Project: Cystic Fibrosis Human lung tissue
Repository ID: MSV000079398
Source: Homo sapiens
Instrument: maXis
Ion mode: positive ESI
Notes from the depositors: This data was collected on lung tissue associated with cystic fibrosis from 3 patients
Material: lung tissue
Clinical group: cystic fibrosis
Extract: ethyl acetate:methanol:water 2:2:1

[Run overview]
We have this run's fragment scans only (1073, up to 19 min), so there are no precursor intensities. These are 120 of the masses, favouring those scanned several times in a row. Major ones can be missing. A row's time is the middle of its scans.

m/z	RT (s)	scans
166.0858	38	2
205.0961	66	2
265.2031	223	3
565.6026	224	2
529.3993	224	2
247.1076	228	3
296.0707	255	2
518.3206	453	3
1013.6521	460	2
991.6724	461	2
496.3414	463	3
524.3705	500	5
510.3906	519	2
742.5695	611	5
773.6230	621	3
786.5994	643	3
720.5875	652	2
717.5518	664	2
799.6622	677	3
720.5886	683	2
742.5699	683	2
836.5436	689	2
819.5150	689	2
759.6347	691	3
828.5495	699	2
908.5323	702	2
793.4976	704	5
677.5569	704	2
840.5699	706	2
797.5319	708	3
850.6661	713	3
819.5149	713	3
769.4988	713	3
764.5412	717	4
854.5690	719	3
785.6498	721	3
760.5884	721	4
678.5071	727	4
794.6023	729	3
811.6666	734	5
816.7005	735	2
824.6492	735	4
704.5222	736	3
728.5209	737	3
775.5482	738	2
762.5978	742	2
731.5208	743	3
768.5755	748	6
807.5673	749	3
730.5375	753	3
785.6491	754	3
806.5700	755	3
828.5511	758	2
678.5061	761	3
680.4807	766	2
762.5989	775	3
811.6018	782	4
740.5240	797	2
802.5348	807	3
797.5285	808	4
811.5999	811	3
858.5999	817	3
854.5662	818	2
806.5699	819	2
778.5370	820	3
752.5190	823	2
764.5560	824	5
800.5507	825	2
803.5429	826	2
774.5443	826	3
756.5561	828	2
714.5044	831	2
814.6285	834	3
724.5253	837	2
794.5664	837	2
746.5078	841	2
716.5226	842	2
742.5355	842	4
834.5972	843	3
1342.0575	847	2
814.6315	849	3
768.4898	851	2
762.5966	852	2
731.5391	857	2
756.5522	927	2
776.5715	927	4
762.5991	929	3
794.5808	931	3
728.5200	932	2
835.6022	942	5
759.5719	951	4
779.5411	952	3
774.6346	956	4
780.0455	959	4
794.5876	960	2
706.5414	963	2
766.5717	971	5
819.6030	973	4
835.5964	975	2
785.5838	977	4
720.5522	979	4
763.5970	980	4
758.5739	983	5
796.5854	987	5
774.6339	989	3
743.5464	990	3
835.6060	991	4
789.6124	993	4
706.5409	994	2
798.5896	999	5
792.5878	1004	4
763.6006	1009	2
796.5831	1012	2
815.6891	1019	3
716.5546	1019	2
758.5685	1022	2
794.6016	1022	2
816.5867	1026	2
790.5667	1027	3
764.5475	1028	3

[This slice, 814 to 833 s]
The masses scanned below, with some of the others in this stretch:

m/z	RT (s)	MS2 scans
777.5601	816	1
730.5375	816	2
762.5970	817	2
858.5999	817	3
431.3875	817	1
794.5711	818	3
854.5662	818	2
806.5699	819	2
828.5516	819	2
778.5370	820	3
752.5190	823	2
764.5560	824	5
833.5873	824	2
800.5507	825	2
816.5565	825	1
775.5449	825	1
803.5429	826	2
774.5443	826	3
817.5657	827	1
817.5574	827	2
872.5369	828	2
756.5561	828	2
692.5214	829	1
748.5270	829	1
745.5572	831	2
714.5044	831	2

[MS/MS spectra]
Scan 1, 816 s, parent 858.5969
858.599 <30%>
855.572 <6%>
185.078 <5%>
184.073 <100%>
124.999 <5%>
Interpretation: Lipid: PC 42:8 (C50H84NO8P, [M+H]+).

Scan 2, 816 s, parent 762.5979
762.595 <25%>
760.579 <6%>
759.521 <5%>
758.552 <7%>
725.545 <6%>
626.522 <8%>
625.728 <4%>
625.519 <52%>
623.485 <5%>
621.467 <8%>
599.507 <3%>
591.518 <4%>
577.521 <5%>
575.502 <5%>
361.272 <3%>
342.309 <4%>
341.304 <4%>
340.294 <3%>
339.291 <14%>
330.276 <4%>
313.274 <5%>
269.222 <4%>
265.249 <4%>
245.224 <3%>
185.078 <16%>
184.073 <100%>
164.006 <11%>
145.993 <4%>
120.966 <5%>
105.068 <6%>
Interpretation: PC 34:0, C42H84NO8P, [M+H]+; phosphatidylcholine by its class-specific fragments.
Assigned peaks: 762.595 precursor; 577.521 C37H69O4+; 339.291 C21H39O3+; 313.274 C19H37O3+

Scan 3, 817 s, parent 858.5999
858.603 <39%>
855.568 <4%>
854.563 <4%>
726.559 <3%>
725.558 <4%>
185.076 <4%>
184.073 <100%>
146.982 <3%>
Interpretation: [M+H]+ of PC 42:8, C50H84NO8P. Confidence 0.96.

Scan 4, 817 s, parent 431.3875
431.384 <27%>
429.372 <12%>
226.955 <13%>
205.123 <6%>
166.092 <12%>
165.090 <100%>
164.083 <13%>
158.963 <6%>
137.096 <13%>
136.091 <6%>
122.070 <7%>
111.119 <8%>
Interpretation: alpha-Tocopherol, Cc1c(C)c2c(c(C)c1O)CCC(C)(CCCC(C)CCCC(C)CCCC(C)C)O2 or a close isomer (C29H50O2, [M+H]+). Confidence 0.91. Likely class: Prenol lipids.
Assigned peaks: 431.384 precursor; 205.123 C13H17O2+; 165.090 C10H13O2+; 137.096 C9H13O+
Structure candidates for C29H50O2 [M+H]+, most likely first: alpha-Tocopherol, Cc1c(C)c2c(c(C)c1O)CCC(C)(CCCC(C)CCCC(C)CCCC(C)C)O2: 13%; something else: 87%

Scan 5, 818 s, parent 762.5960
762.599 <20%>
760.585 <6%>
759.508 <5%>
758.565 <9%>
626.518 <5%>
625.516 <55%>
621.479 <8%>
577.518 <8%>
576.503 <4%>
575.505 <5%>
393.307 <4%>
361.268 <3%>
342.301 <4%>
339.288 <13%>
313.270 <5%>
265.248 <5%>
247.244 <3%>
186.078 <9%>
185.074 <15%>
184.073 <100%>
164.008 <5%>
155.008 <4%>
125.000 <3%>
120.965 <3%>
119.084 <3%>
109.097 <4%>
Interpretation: phosphatidylcholine; PC 34:0; C42H84NO8P; [M+H]+.
Assigned peaks: 762.599 precursor; 621.479 C34H70O7P+ (loss of C8H15NO); 577.518 C37H69O4+; 339.288 C21H39O3+

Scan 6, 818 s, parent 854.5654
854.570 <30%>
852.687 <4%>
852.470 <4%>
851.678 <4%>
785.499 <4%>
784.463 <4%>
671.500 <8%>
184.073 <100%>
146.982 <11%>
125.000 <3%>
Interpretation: The ion is C48H82NNaO8P+. Confidence 0.91. Likely class: Glycerophospholipids. This ion alone may not settle the call.

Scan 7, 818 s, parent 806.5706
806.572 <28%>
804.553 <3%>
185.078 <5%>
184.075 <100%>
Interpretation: Likely formula C46H80NO8P ([M+H]+, ion C46H81NO8P+). Confidence 0.92. Likely class: Glycerophospholipids.

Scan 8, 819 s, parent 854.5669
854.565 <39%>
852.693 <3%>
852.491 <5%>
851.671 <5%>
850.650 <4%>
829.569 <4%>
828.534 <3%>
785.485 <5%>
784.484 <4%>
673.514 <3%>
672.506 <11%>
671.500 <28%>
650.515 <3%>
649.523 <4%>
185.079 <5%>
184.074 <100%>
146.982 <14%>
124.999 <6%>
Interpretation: The ion is C48H82NNaO8P+. Confidence 0.92. Likely class: Glycerophospholipids. This ion alone may not settle the call.
Assigned peaks: 854.565 precursor; 784.484 C43H72NNaO8P+ (loss of C5H10)

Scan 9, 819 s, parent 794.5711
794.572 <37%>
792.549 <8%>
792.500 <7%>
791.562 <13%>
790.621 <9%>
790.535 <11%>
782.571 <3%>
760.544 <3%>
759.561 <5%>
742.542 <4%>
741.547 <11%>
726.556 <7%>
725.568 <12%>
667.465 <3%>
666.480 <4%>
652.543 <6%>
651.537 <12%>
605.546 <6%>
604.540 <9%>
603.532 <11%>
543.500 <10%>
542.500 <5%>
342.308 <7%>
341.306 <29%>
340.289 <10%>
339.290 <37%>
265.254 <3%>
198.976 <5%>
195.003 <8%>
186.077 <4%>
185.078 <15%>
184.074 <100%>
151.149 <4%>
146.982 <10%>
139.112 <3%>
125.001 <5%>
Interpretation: Likely formula C45H80NO8P ([M+H]+, ion C45H81NO8P+). Confidence 0.88. Likely class: Glycerophospholipids.
Assigned peaks: 794.572 precursor; 742.542 C41H77NO8P+ (loss of C4H4); 741.547 C42H78O8P+ (loss of C3H3N); 341.306 C21H41O3+; 339.290 C21H39O3+

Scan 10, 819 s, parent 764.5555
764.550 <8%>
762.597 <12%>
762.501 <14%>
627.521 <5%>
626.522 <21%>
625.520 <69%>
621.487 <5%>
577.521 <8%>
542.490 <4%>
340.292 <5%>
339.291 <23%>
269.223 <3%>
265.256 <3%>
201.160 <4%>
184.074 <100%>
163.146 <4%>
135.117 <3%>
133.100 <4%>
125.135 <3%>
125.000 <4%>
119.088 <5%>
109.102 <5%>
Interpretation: Likely formula C44H78NO7P ([M+H]+, ion C44H79NO7P+). Confidence 0.75. Likely class: Glycerophospholipids. This scan alone may not settle the call.
Assigned peaks: 764.550 precursor; 577.521 C37H69O4+ (loss of C7H10NO3P); 339.291 C21H39O3+; 109.102 C8H13+

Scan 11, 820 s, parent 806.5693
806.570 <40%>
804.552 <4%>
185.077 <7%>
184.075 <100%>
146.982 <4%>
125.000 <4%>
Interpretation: Likely formula C46H80NO8P ([M+H]+, ion C46H81NO8P+). Confidence 0.94. Likely class: Glycerophospholipids.

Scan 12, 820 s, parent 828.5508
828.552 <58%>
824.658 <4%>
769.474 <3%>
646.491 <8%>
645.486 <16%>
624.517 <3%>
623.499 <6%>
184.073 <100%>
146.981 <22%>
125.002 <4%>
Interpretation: Appears at about the same time as scan 7, and together they fit one molecule, C46H80NO8P, as [M+H]+ there and [M+Na]+ here. The ion is then C46H80NNaO8P+.

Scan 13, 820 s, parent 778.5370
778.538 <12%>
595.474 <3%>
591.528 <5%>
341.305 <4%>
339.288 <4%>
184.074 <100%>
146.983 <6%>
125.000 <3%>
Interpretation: [M+H]+ of PC 36:6, C44H76NO8P. Confidence 0.95.
Assigned peaks: 778.538 precursor; 341.305 C21H41O3+

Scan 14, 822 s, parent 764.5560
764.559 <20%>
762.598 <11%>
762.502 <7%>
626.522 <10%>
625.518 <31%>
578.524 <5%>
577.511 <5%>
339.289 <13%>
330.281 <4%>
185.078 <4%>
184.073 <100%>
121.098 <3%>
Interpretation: Likely formula C44H78NO7P ([M+H]+, ion C44H79NO7P+). Confidence 0.80. Likely class: Glycerophospholipids.
Assigned peaks: 764.559 precursor; 339.289 C21H39O3+; 330.281 C22H36NO+

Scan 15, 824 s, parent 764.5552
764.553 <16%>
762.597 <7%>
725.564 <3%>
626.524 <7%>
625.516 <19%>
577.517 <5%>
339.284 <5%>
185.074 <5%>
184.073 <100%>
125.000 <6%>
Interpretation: [M+H]+ of PC O-36:6, C44H78NO7P (rule-based lipid annotation). Only the total of carbons and double bonds is known.
Assigned peaks: 764.553 precursor; 626.524 C37H73NO4P+ (loss of C7H6O3); 577.517 C37H69O4+ (loss of C7H10NO3P)

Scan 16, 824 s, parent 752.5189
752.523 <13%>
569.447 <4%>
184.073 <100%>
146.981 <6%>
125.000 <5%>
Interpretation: Best ion formula, uncertain: C40H76NNaO8P+. Confidence 0.84. Likely class: Glycerophospholipids. This ion alone may not settle the call.

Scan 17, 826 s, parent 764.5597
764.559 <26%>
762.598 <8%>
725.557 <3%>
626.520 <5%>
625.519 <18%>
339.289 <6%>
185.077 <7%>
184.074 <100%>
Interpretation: Likely formula C44H78NO7P ([M+H]+, ion C44H79NO7P+). Confidence 0.75. Likely class: Glycerophospholipids. This scan alone may not settle the call.
Assigned peaks: 764.559 precursor; 339.289 C21H39O3+

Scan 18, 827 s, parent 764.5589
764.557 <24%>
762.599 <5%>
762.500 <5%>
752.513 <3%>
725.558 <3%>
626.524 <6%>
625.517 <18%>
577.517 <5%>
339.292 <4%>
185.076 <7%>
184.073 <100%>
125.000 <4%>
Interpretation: Likely formula C44H78NO7P ([M+H]+, ion C44H79NO7P+). Confidence 0.74. Likely class: Glycerophospholipids. This scan alone may not settle the call.
Assigned peaks: 764.557 precursor; 626.524 C37H73NO4P+ (loss of C7H6O3)

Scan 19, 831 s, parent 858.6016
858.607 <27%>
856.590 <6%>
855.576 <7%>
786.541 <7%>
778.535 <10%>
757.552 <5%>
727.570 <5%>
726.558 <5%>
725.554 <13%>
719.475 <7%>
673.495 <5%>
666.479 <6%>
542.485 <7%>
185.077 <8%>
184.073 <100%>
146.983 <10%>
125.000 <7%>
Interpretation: [M+H]+ of PC 42:8, C50H84NO8P. Confidence 0.93.
Assigned peaks: 858.607 precursor; 786.541 C46H77NO7P+ (loss of C4H8O); 778.535 C44H77NO8P+ (loss of C6H8); 757.552 C46H78O6P+ (loss of C4H7NO2); 673.495 C41H70O5P+ (loss of C9H15NO3)

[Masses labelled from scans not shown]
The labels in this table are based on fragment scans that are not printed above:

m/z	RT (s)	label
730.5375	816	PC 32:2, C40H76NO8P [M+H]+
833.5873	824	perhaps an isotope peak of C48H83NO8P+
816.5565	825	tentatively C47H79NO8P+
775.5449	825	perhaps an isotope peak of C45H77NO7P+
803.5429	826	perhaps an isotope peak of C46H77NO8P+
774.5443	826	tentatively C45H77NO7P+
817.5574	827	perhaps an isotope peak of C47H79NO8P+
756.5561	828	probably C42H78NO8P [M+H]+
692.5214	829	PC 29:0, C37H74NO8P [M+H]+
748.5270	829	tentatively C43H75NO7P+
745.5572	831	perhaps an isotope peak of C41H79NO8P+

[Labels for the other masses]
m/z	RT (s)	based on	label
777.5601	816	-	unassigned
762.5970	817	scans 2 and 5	PC 34:0, C42H84NO8P [M+H]+
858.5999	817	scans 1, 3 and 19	PC 42:8, C50H84NO8P [M+H]+
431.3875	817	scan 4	alpha-Tocopherol or an isomer, C29H50O2 [M+H]+
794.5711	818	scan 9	probably C45H80NO8P [M+H]+
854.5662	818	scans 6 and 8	probably C48H82NNaO8P+
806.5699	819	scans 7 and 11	probably C46H80NO8P [M+H]+
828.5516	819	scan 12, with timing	probably [M+Na]+ of the molecule that gives 806.5699 (C46H80NO8P)
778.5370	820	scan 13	PC 36:6, C44H76NO8P [M+H]+
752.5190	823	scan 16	tentatively C40H76NNaO8P+
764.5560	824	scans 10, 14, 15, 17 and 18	PC O-36:6, C44H78NO7P [M+H]+
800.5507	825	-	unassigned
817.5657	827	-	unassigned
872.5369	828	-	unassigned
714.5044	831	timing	probably [M+Na]+ of the molecule that gives 692.5214 (PC 29:0)

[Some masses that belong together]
- At 819 s, 2 masses probably come from one molecule, C46H80NO8P: 806.5699 [M+H]+ and 828.5516 [M+Na]+.
- At 829 s, 2 masses probably come from one molecule, PC 29:0 (C37H74NO8P): 692.5214 [M+H]+ and 714.5044 [M+Na]+.